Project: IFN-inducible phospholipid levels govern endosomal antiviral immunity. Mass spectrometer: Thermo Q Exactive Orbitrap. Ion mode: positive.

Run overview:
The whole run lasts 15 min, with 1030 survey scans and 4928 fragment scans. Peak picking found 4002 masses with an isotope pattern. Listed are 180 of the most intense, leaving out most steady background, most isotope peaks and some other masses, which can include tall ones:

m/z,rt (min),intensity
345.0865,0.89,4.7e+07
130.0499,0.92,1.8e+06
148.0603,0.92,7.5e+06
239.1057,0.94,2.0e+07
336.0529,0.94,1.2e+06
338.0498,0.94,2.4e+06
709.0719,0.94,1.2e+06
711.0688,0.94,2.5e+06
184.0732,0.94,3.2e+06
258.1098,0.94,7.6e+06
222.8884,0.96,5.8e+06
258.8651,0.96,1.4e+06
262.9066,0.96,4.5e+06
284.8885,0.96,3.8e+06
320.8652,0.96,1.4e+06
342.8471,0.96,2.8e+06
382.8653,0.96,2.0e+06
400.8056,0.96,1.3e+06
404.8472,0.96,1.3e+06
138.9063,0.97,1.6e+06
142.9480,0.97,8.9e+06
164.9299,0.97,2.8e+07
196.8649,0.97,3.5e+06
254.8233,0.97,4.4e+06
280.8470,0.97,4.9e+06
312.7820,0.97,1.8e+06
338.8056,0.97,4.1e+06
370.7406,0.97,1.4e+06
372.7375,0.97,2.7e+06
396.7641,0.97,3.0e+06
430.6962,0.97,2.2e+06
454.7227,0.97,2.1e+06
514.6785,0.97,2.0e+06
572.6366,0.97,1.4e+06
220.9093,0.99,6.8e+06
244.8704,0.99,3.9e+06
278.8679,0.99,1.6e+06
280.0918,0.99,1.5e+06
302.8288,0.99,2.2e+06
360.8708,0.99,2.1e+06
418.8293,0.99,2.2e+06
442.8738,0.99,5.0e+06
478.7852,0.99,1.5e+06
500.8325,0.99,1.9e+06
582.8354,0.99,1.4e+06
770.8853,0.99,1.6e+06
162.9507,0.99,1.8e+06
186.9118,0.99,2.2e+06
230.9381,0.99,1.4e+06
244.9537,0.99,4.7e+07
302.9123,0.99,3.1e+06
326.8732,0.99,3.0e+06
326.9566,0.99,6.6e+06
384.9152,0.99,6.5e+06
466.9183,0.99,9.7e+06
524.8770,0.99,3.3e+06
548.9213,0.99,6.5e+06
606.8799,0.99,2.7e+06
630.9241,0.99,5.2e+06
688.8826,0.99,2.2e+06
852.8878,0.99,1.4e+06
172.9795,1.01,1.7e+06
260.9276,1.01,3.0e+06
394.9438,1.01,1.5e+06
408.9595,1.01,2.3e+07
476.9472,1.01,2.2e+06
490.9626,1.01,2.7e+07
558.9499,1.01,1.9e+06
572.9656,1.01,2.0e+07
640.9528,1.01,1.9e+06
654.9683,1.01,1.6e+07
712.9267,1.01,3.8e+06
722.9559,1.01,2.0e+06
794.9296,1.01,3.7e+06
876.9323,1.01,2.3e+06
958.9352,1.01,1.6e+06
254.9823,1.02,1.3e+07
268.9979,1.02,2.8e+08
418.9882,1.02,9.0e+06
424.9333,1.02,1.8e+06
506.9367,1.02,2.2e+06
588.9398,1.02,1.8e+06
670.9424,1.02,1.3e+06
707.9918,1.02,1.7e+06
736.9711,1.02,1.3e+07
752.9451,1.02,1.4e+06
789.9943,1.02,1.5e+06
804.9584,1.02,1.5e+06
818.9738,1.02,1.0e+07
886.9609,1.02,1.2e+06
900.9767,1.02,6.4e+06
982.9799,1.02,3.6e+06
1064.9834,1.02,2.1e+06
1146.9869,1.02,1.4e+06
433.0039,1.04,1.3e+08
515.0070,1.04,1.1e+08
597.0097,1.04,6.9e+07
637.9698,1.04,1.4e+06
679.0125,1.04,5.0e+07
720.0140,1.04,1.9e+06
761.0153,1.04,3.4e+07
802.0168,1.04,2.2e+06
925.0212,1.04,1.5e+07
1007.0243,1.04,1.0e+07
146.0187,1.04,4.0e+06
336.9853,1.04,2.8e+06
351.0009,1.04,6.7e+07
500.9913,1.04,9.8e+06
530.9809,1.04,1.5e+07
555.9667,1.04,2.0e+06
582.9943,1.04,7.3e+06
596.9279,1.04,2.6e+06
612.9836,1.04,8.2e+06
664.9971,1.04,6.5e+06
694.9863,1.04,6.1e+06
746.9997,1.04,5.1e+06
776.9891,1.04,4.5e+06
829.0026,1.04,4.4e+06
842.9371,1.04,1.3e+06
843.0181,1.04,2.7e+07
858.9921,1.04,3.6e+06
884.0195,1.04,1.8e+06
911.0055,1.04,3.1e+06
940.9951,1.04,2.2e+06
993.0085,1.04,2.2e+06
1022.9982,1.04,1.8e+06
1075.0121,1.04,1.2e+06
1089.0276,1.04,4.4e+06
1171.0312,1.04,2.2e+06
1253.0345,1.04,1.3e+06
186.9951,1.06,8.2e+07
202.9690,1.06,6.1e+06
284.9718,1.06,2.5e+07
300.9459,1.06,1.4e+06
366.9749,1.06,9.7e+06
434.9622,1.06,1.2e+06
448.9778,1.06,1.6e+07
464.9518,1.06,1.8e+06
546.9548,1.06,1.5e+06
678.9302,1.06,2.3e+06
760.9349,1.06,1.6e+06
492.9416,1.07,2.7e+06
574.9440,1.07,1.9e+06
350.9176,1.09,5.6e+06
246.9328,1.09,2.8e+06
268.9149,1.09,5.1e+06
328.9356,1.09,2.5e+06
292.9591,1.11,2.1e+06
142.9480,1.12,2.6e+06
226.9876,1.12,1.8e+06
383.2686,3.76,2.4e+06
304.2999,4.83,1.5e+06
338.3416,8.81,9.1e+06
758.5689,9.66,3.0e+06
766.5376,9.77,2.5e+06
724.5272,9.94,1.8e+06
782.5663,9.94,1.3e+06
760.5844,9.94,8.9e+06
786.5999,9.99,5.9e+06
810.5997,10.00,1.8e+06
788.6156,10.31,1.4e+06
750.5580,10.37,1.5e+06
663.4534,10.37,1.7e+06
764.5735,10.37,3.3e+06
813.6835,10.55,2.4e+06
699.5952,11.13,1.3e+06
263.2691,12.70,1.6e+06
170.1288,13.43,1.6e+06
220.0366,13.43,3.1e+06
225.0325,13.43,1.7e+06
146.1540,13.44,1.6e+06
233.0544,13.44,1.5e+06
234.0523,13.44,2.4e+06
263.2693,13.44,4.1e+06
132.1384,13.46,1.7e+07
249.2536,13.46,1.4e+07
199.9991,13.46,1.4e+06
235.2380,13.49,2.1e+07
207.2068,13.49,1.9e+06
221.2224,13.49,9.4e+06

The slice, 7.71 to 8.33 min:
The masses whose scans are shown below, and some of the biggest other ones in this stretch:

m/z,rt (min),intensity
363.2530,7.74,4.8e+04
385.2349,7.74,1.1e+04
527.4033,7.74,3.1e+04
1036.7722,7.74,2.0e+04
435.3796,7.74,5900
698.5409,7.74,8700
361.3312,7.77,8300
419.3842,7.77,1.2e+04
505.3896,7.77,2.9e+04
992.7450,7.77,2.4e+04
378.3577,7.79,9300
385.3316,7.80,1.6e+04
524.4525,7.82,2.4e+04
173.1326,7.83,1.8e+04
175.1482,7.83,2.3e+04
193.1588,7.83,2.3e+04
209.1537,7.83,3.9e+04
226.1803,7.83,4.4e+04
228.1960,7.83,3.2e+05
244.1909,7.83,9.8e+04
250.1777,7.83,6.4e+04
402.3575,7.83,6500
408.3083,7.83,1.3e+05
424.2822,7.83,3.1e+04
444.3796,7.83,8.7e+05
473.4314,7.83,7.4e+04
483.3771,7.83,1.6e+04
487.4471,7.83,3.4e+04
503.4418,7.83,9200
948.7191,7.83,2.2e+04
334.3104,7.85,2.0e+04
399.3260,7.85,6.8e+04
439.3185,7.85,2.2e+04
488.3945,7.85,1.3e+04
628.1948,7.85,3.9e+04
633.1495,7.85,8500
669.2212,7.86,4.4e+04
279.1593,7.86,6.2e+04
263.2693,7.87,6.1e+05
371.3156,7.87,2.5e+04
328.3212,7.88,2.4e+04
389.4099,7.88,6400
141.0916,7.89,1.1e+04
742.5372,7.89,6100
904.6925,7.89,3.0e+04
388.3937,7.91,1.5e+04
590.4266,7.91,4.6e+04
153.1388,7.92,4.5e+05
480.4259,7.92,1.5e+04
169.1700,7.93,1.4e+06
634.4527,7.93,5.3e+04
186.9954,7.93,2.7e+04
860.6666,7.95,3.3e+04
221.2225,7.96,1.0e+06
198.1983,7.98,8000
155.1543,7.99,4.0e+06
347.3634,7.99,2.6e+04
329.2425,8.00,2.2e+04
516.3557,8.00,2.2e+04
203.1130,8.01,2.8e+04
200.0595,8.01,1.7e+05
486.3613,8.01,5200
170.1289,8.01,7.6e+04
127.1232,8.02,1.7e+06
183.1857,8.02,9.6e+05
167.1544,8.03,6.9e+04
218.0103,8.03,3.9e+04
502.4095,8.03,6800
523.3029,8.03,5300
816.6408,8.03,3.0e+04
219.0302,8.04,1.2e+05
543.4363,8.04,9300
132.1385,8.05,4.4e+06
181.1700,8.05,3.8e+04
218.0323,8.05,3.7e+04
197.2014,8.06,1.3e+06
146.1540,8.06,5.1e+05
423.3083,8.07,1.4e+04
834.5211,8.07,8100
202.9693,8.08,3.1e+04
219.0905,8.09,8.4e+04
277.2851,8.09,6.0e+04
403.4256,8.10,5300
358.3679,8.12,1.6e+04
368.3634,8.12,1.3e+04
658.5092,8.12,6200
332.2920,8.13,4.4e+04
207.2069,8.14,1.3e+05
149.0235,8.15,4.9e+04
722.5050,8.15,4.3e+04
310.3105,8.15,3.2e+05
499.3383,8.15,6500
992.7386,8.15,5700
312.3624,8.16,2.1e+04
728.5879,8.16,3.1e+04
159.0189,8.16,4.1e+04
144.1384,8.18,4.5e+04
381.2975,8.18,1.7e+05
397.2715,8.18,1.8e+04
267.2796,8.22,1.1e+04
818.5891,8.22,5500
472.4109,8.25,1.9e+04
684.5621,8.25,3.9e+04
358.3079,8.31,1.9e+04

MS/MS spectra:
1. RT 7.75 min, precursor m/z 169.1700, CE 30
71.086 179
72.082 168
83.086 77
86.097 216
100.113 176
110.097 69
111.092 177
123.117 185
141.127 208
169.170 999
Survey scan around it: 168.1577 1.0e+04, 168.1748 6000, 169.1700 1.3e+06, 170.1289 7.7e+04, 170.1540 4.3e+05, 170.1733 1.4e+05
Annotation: Best ion formula, uncertain: C10H21N2+. Confidence 0.56.
Peak assignments:
- 169.170 C10H21N2+ precursor
- 123.117 C9H15+ loss of CH6N2
- 111.092 C6H11N2+ loss of C4H10
- 110.097 C7H12N+ loss of C3H9N
- 100.113 C6H14N+ loss of C4H7N
- 86.097 C5H12N+ loss of C5H9N
- 83.086 C6H11+ loss of C4H10N2
- 72.082 C4H10N+ loss of C6H11N
- 71.086 C5H11+ loss of C5H10N2

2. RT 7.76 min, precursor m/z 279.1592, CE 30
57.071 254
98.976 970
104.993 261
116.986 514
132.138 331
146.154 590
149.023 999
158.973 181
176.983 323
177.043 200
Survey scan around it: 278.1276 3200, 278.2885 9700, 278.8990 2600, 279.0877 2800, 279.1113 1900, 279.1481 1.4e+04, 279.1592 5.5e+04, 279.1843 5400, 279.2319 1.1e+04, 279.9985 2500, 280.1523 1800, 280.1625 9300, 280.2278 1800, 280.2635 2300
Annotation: Tentatively Dibutyl phthalate, CCCCOC(=O)c1ccccc1C(=O)OCCCC or a related isomer (C16H22O4, [M+H]+). Some main peaks are unassigned, so the spectrum may be mixed.

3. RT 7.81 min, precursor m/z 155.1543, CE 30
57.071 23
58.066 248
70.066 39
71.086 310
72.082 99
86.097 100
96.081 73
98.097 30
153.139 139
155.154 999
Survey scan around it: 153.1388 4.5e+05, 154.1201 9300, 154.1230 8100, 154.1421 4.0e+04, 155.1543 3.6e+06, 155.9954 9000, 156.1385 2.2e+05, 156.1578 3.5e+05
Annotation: Composition C9H19N2+; not identified further. Confidence 0.98.
Peak assignments:
- 155.154 C9H19N2+ precursor
- 98.097 C6H12N+ loss of C3H7N
- 96.081 C6H10N+ loss of C3H9N
- 86.097 C5H12N+ loss of C4H7N
- 72.082 C4H10N+ loss of C5H9N
- 71.086 C5H11+ loss of C4H8N2
- 70.066 C4H8N+ loss of C5H11N
- 58.066 C3H8N+ loss of C6H11N
- 57.071 C4H9+ loss of C5H10N2

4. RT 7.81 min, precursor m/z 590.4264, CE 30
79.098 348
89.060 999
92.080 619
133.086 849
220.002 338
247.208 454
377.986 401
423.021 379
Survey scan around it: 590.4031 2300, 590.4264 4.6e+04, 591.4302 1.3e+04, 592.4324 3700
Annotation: [M+NH4]+ of C31H56O9; best candidate, uncertain: CCCCCCCCCc1ccc(OCCOCCOCCOCCOCCOCCOCCOCCO)cc1. Some main peaks are unassigned, so the spectrum may be mixed.

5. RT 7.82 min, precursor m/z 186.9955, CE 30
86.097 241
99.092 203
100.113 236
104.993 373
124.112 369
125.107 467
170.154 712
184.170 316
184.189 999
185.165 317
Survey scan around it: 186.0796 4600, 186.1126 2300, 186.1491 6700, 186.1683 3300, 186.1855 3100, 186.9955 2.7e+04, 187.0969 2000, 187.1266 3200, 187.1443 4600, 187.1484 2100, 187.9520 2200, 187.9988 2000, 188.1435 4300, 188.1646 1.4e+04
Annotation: No annotation.

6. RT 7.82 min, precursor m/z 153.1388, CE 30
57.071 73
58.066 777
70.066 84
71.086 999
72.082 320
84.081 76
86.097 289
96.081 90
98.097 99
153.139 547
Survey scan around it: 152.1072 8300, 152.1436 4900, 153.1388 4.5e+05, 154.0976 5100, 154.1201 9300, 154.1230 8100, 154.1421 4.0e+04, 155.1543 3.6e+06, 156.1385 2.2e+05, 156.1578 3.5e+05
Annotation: Composition C9H17N2+; not identified further. Confidence 0.99.
Peak assignments:
- 153.139 C9H17N2+ precursor
- 98.097 C6H12N+ loss of C3H5N
- 96.081 C6H10N+ loss of C3H7N
- 86.097 C5H12N+ loss of C4H5N
- 84.081 C5H10N+ loss of C4H7N
- 72.082 C4H10N+ loss of C5H7N
- 71.086 C5H11+ loss of C4H6N2
- 70.066 C4H8N+ loss of C5H9N
- 58.066 C3H8N+ loss of C6H9N
- 57.071 C4H9+ loss of C5H8N2

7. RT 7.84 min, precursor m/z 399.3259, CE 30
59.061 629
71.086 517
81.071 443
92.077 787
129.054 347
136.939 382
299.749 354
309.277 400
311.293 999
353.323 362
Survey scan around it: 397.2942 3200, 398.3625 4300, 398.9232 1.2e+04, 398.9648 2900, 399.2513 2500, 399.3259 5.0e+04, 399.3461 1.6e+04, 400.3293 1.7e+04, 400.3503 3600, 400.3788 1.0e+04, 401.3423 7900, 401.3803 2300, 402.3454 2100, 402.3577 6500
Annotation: Best ion formula, uncertain: C27H43O2+. This scan alone may not settle the call. Some main peaks are unassigned, so the spectrum may be mixed.

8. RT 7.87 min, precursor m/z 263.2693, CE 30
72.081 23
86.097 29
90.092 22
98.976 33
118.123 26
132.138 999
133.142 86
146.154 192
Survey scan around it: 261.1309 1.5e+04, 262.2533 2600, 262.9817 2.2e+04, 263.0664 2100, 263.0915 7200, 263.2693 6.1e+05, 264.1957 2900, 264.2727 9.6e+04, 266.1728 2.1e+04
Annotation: C14H35N2O2+; most likely C7H17NO as [2M+H]+. No structure assigned. Another ion of the same compound would help confirm this. Confidence 0.73.
Peak assignments:
- 146.154 C8H20NO+
- 132.138 C7H18NO+

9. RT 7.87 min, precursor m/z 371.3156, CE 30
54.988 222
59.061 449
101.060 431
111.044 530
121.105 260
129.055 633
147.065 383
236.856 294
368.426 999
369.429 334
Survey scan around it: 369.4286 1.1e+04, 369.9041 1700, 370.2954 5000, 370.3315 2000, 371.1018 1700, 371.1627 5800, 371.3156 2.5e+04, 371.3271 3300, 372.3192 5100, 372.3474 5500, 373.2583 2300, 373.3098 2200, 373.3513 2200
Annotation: Composition C22H43O4+; not identified further. Some main peaks are unassigned, so the spectrum may be mixed.

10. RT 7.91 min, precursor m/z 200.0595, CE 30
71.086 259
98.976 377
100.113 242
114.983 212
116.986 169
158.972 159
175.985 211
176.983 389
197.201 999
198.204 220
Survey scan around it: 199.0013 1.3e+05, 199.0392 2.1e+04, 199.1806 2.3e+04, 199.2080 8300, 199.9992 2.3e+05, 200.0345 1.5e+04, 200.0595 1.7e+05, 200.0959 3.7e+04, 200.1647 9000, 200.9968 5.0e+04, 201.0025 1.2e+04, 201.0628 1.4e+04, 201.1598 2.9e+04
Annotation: By mass alone: 71.086 C5H11+. The spectrum may be mixed.

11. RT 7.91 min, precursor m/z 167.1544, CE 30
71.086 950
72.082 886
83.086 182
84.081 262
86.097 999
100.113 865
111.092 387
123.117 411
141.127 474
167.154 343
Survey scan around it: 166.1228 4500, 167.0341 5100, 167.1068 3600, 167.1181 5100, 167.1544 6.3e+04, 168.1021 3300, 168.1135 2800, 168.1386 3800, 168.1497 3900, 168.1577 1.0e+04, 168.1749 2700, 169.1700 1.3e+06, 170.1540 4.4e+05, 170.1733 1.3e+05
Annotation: Composition C10H19N2+; not identified further. Confidence 0.93.
Peak assignments:
- 167.154 C10H19N2+ precursor
- 123.117 C9H15+ loss of CH4N2
- 111.092 C6H11N2+ loss of C4H8
- 100.113 C6H14N+ loss of C4H5N
- 86.097 C5H12N+ loss of C5H7N
- 84.081 C5H10N+ loss of C5H9N
- 83.086 C6H11+ loss of C4H8N2
- 72.082 C4H10N+ loss of C6H9N
- 71.086 C5H11+ loss of C5H8N2

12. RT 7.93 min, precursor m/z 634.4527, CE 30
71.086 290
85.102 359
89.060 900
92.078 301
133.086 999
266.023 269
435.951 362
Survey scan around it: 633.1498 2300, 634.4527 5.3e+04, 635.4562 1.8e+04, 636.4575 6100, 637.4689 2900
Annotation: Nonoxynol-9, CCCCCCCCCc1ccc(OCCOCCOCCOCCOCCOCCOCCOCCOCCO)cc1 or a close isomer (C33H60O10, [M+NH4]+). Confidence 0.93.
Possible structures for C33H60O10 [M+NH4]+ (probability):
- 0.35 Nonoxynol-9, CCCCCCCCCc1ccc(OCCOCCOCCOCCOCCOCCOCCOCCOCCO)cc1
- 0.03 CCCCCCCCCC(O)(COCCOCCOCCOCCOCCOCCOCCOCCO)c1ccccc1
- 0.62 none of these
Peak assignments:
- 133.086 C6H13O3+
- 89.060 C4H9O2+
- 85.102 C6H13+
- 71.086 C5H11+

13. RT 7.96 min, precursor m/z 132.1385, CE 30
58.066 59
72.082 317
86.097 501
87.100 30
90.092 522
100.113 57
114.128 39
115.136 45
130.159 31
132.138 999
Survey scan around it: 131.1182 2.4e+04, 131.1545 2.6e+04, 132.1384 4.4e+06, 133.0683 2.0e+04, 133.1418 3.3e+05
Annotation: Composition C7H18NO+; not identified further. Confidence 1.00.
Peak assignments:
- 132.138 C7H18NO+ precursor
- 114.128 C7H16N+ loss of H2O
- 100.113 C6H14N+ loss of CH4O
- 90.092 C4H12NO+ loss of C3H6
- 86.097 C5H12N+ loss of C2H6O
- 72.082 C4H10N+ loss of C3H8O
- 58.066 C3H8N+ loss of C4H10O

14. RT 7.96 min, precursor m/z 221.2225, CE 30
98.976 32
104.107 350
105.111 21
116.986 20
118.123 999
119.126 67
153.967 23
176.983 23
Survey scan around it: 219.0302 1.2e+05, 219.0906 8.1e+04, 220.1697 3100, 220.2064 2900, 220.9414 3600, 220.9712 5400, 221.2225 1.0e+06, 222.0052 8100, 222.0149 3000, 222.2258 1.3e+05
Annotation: By mass alone: 118.123 C6H16NO+, 104.107 C5H14NO+.

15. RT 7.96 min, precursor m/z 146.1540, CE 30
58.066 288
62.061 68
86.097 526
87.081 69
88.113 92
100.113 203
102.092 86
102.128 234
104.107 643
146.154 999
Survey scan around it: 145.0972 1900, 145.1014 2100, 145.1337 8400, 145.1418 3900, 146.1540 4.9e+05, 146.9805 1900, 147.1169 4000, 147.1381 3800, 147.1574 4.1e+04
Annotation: Composition C8H20NO+; not identified further. Confidence 0.93. Likely class: Organonitrogen compounds.
Peak assignments:
- 146.154 C8H20NO+ precursor
- 104.107 C5H14NO+ loss of C3H6
- 102.128 C6H16N+ loss of C2H4O
- 102.092 C5H12NO+ loss of C3H8
- 100.113 C6H14N+ loss of C2H6O
- 88.113 C5H14N+ loss of C3H6O
- 87.081 C5H11O+ loss of C3H9N
- 86.097 C5H12N+ loss of C3H8O
- 62.061 C2H8NO+ loss of C6H12
- 58.066 C3H8N+ loss of C5H12O

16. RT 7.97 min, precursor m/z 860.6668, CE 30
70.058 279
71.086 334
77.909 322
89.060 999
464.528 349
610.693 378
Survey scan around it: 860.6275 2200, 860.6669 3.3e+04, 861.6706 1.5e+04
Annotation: Tentatively CCCCCCCCCCCCCCCCCCOCCOCCOCCOCCOCCOCCOCCOCCOCCOCCOCCOCCOCCO or a related isomer (C44H90O14, [M+NH4]+). This scan alone may not settle the call. Confidence 0.62.
Peak assignments:
- 89.060 C4H9O2+
- 71.086 C5H11+

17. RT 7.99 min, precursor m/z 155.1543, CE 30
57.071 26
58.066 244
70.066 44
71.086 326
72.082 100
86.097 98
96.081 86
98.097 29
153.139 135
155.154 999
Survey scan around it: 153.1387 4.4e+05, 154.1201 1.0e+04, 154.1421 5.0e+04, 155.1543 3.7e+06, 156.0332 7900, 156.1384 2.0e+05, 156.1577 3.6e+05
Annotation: Composition C9H19N2+; not identified further. Confidence 0.98.
Peak assignments:
- 155.154 C9H19N2+ precursor
- 98.097 C6H12N+ loss of C3H7N
- 96.081 C6H10N+ loss of C3H9N
- 86.097 C5H12N+ loss of C4H7N
- 72.082 C4H10N+ loss of C5H9N
- 71.086 C5H11+ loss of C4H8N2
- 70.066 C4H8N+ loss of C5H11N
- 58.066 C3H8N+ loss of C6H11N
- 57.071 C4H9+ loss of C5H10N2

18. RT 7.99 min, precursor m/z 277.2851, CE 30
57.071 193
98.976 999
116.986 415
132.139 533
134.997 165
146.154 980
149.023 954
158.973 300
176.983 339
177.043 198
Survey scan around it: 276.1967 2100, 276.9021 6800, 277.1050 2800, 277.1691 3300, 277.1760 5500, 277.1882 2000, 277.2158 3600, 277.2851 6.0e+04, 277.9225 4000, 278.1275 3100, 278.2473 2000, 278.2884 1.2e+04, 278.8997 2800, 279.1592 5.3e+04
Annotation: By mass alone: 146.154 C8H20NO+, 132.139 C7H18NO+.

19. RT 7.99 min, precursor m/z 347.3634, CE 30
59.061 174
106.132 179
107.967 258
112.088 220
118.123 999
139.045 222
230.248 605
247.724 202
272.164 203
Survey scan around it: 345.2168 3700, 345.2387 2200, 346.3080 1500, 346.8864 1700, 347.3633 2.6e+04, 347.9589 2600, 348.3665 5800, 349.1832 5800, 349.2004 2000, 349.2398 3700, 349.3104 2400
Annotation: By mass alone: 118.123 C6H16NO+, 112.088 C5H10N3+.

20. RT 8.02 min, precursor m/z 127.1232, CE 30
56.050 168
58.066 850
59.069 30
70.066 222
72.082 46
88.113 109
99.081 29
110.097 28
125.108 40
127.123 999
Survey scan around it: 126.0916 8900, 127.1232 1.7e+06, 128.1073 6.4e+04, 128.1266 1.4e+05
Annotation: C7H15N2+; most likely C7H14N2 as [M+H]+. No structure assigned. Confidence 0.71.
Peak assignments:
- 127.123 C7H15N2+ precursor
- 88.113 C5H14N+ loss of C2HN
- 72.082 C4H10N+ loss of C3H5N
- 70.066 C4H8N+ loss of C3H7N
- 58.066 C3H8N+ loss of C4H7N
- 56.050 C3H6N+ loss of C4H9N

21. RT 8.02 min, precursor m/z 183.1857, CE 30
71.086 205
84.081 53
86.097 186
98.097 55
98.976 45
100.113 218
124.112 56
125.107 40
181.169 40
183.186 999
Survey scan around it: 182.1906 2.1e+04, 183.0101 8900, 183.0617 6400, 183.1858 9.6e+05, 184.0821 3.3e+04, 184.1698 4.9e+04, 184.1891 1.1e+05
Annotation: Composition C11H23N2+; not identified further. Confidence 0.99.
Peak assignments:
- 183.186 C11H23N2+ precursor
- 125.107 C7H13N2+ loss of C4H10
- 124.112 C8H14N+ loss of C3H9N
- 100.113 C6H14N+ loss of C5H9N
- 98.097 C6H12N+ loss of C5H11N
- 86.097 C5H12N+ loss of C6H11N
- 84.081 C5H10N+ loss of C6H13N
- 71.086 C5H11+

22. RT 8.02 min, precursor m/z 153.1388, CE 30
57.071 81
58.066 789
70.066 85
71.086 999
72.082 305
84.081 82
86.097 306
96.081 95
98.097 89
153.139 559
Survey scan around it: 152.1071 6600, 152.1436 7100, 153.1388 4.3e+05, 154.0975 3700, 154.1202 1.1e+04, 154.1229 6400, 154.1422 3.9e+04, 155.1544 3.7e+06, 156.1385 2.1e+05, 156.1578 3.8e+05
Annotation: Composition C9H17N2+; not identified further. Confidence 0.99.
Peak assignments:
- 153.139 C9H17N2+ precursor
- 98.097 C6H12N+ loss of C3H5N
- 96.081 C6H10N+ loss of C3H7N
- 86.097 C5H12N+ loss of C4H5N
- 84.081 C5H10N+ loss of C4H7N
- 72.082 C4H10N+ loss of C5H7N
- 71.086 C5H11+ loss of C4H6N2
- 70.066 C4H8N+ loss of C5H9N
- 58.066 C3H8N+ loss of C6H9N
- 57.071 C4H9+ loss of C5H8N2

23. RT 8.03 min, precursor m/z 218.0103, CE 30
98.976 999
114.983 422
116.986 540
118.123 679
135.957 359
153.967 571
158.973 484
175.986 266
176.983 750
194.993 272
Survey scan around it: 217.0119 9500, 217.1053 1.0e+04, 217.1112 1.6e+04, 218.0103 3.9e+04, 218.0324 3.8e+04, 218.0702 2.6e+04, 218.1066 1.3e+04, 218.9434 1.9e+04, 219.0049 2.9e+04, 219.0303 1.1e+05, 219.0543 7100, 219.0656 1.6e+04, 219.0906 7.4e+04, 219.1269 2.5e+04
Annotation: Reads as inorganic or metal-containing ion. Confidence 0.80. The spectrum may be mixed.

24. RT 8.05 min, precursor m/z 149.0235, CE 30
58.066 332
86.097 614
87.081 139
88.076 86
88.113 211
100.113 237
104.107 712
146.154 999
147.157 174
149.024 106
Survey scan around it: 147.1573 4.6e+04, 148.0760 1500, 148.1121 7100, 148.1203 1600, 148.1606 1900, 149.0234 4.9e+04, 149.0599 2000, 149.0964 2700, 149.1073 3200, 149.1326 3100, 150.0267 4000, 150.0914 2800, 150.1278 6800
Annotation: Unknown.

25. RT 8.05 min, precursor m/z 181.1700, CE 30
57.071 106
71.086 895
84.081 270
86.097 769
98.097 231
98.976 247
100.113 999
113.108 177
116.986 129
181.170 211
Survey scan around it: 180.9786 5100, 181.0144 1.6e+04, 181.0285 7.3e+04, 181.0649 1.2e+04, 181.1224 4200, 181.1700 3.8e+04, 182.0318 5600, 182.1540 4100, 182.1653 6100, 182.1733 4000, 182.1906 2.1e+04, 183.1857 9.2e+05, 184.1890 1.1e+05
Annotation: Composition C11H21N2+; not identified further. Confidence 0.93.
Peak assignments:
- 181.170 C11H21N2+ precursor
- 113.108 C6H13N2+ loss of C5H8
- 100.113 C6H14N+ loss of C5H7N
- 98.097 C6H12N+ loss of C5H9N
- 86.097 C5H12N+ loss of C6H9N
- 84.081 C5H10N+ loss of C6H11N
- 71.086 C5H11+
- 57.071 C4H9+

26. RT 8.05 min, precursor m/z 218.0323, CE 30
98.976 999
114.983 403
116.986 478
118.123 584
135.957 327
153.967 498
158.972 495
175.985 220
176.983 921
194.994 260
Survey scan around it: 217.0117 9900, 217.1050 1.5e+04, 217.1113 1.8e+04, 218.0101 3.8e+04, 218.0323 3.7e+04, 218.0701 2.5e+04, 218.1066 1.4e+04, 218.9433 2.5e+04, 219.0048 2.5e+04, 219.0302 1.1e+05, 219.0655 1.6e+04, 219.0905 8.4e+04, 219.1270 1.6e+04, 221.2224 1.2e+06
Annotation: Reads as inorganic or metal-containing ion. Confidence 0.80. The spectrum may be mixed.

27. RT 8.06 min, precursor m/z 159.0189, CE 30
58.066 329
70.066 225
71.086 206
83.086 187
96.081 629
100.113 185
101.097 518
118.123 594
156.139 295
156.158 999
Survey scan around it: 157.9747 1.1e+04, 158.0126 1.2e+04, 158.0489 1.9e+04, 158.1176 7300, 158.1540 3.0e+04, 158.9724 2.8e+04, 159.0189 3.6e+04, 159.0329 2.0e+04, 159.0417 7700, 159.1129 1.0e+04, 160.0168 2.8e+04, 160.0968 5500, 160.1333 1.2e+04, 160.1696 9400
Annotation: Unassigned. The spectrum may be mixed.

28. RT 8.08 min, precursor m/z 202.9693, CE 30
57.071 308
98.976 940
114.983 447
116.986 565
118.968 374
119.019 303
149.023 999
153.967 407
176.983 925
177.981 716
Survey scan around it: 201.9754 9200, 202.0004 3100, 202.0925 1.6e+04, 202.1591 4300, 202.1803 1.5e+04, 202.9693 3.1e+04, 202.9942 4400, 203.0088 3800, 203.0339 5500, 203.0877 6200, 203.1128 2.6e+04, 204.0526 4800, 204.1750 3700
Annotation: Reads as inorganic or metal-containing ion. Confidence 0.80. The spectrum may be mixed.

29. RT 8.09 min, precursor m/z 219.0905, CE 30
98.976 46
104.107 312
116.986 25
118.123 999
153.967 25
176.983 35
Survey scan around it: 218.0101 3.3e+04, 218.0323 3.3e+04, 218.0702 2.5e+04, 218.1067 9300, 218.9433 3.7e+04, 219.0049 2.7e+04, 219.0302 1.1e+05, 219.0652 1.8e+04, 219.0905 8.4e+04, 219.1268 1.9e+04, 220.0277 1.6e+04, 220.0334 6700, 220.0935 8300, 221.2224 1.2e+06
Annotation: By mass alone: 118.123 C6H16NO+, 104.107 C5H14NO+. The spectrum may be mixed.

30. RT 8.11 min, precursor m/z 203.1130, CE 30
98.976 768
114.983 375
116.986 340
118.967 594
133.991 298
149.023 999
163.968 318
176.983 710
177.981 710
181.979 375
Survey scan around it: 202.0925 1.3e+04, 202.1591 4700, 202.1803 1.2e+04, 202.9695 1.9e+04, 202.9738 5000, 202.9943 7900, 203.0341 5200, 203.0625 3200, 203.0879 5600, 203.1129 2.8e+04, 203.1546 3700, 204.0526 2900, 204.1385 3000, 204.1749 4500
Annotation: Not annotated. The spectrum may be mixed.

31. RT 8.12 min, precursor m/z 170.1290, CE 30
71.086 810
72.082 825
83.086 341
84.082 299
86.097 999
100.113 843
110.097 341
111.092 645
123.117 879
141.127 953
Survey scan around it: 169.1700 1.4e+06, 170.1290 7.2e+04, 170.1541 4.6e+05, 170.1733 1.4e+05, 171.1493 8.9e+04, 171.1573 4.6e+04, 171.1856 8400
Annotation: Best ion formula, uncertain: C8H16N3O+. Confidence 0.59. The spectrum may be mixed.
Peak assignments:
- 111.092 C6H11N2+ loss of C2H5NO
- 110.097 C7H12N+ loss of CH4N2O
- 100.113 C6H14N+ loss of C2H2N2O
- 86.097 C5H12N+ loss of C3H4N2O
- 84.082 C5H10N+ loss of C3H6N2O
- 83.086 C6H11+ loss of C2H5N3O
- 72.082 C4H10N+ loss of C4H6N2O
- 71.086 C5H11+ loss of C3H5N3O

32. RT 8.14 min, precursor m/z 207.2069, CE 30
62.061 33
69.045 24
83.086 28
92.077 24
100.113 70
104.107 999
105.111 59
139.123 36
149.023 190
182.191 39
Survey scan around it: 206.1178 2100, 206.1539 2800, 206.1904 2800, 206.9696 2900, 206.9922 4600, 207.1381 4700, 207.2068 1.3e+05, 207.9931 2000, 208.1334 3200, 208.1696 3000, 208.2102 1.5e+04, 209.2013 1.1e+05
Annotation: Possibly a dimer of the ion at 104.107. By mass alone: 104.107 C5H14NO+.

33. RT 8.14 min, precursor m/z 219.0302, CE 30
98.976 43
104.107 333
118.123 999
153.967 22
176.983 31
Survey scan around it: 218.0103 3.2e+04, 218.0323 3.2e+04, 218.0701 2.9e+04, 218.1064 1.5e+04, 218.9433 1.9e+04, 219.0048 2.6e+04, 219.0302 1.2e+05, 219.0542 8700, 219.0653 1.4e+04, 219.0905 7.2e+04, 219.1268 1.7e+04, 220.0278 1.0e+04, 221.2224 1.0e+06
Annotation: Unassigned. The spectrum may be mixed.

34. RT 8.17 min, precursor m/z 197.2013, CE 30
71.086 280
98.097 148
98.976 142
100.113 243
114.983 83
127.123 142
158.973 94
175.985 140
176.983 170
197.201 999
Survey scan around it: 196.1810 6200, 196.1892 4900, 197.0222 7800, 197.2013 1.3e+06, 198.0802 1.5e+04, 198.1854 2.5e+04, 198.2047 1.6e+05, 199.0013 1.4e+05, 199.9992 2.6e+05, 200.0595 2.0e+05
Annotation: Best ion formula, uncertain: C12H25N2+. The call may need more than this one scan.

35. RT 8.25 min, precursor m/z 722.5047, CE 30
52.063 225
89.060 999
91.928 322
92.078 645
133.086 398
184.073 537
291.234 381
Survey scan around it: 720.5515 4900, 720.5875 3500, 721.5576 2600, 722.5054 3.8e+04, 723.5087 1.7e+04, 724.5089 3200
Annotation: By mass alone: 133.086 C6H13O3+, 89.060 C4H9O2+.

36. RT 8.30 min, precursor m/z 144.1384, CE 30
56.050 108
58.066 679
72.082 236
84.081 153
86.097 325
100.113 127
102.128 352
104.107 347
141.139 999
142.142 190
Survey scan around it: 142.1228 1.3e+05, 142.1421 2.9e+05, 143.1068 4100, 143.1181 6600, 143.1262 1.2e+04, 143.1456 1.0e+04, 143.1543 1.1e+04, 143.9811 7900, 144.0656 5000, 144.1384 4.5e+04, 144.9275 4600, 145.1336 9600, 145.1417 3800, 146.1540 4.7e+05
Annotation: C8H18NO+; most likely C8H17NO as [M+H]+. No structure assigned. Confidence 0.83.
Peak assignments:
- 104.107 C5H14NO+ loss of C3H4
- 102.128 C6H16N+ loss of C2H2O
- 100.113 C6H14N+ loss of C2H4O
- 86.097 C5H12N+ loss of C3H6O
- 84.081 C5H10N+ loss of C3H8O
- 72.082 C4H10N+ loss of C4H8O
- 58.066 C3H8N+ loss of C5H10O
- 56.050 C3H6N+ loss of C5H12O

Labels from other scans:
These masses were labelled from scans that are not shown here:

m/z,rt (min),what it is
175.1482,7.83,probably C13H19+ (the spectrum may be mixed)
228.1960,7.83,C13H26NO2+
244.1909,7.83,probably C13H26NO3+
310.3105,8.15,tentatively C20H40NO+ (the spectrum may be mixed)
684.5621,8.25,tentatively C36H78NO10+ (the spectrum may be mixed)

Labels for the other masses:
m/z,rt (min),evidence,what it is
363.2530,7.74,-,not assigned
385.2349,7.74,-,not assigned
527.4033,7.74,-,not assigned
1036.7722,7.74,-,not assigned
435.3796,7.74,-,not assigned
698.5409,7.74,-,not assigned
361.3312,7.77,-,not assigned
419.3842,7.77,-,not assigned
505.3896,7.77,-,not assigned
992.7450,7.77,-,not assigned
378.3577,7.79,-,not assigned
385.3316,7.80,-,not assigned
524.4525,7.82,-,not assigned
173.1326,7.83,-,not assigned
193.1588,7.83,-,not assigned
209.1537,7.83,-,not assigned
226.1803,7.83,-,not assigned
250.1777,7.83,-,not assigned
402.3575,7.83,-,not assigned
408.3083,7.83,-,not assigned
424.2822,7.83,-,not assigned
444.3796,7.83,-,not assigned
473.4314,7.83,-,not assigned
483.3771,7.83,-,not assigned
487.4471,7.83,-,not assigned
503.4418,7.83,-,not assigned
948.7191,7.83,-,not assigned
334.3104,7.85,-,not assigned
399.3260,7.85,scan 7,tentatively C27H43O2+ (the spectrum may be mixed)
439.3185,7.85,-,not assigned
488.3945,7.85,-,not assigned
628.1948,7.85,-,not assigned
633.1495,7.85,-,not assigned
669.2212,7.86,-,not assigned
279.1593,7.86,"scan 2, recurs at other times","tentatively Dibutyl phthalate or an isomer, C16H22O4 [M+H]+ (the spectrum may be mixed), usually a lab contaminant (perhaps background, or a peak's tail)"
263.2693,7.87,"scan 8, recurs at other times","probably C7H17NO [2M+H]+ (perhaps background, or a peak's tail)"
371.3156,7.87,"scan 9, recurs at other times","probably C22H43O4+ (the spectrum may be mixed) (perhaps background, or a peak's tail)"
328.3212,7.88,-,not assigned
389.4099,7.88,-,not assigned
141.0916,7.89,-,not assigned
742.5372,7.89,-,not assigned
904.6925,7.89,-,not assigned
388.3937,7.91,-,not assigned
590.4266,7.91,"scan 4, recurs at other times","tentatively CCCCCCCCCc1ccc(OCCOCCOCCOCCOCCOCCOCCOCCO)cc1, C31H56O9 [M+NH4]+ (the spectrum may be mixed), usually a lab contaminant (perhaps background, or a peak's tail)"
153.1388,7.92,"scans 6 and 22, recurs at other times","C9H17N2+ (perhaps background, or a peak's tail)"
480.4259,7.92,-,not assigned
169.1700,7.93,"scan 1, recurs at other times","tentatively C10H21N2+ (perhaps background, or a peak's tail)"
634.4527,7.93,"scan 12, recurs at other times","Nonoxynol-9 or an isomer, C33H60O10 [M+NH4]+, usually a lab contaminant (perhaps background, or a peak's tail)"
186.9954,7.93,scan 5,not assigned
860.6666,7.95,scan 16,"tentatively CCCCCCCCCCCCCCCCCCOCCOCCOCCOCCOCCOCCOCCOCCOCCOCCOCCOCCOCCO or an isomer, C44H90O14 [M+NH4]+, usually a lab contaminant"
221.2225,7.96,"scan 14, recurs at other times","not assigned (perhaps background, or a peak's tail)"
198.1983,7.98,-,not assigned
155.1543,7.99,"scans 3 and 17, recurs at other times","C9H19N2+ (perhaps background, or a peak's tail)"
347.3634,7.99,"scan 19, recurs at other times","not assigned (perhaps background, or a peak's tail)"
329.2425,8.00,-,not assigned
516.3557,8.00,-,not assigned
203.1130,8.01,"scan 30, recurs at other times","not assigned (perhaps background, or a peak's tail)"
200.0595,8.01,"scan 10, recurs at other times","not assigned (perhaps background, or a peak's tail)"
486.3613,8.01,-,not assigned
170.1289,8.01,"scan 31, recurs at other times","tentatively C8H16N3O+ (the spectrum may be mixed) (perhaps background, or a peak's tail)"
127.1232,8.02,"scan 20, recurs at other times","probably C7H14N2 [M+H]+ (perhaps background, or a peak's tail)"
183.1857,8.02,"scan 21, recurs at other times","C11H23N2+ (perhaps background, or a peak's tail)"
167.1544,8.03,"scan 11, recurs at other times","C10H19N2+ (perhaps background, or a peak's tail)"
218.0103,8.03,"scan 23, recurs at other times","probably an inorganic or metal-containing ion (perhaps background, or a peak's tail)"
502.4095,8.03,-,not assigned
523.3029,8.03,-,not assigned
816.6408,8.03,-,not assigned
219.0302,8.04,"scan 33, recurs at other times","not assigned (perhaps background, or a peak's tail)"
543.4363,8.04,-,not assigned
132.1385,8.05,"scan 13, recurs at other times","C7H18NO+ (perhaps background, or a peak's tail)"
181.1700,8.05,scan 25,C11H21N2+
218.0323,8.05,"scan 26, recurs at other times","probably an inorganic or metal-containing ion (perhaps background, or a peak's tail)"
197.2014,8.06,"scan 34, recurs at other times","tentatively C12H25N2+ (perhaps background, or a peak's tail)"
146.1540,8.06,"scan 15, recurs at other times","C8H20NO+ (perhaps background, or a peak's tail)"
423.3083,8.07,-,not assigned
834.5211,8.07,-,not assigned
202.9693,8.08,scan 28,probably an inorganic or metal-containing ion
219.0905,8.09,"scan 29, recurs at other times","not assigned (perhaps background, or a peak's tail)"
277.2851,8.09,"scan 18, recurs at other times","not assigned (perhaps background, or a peak's tail)"
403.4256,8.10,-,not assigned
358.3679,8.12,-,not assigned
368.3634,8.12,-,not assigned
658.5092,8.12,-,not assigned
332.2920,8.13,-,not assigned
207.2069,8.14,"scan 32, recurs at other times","not assigned (perhaps background, or a peak's tail)"
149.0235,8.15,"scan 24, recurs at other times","not assigned (perhaps background, or a peak's tail)"
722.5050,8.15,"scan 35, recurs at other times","not assigned (perhaps background, or a peak's tail)"
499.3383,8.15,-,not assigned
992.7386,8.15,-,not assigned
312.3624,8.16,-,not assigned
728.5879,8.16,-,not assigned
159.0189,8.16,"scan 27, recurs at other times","not assigned (perhaps background, or a peak's tail)"
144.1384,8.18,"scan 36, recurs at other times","probably C8H17NO [M+H]+ (perhaps background, or a peak's tail)"
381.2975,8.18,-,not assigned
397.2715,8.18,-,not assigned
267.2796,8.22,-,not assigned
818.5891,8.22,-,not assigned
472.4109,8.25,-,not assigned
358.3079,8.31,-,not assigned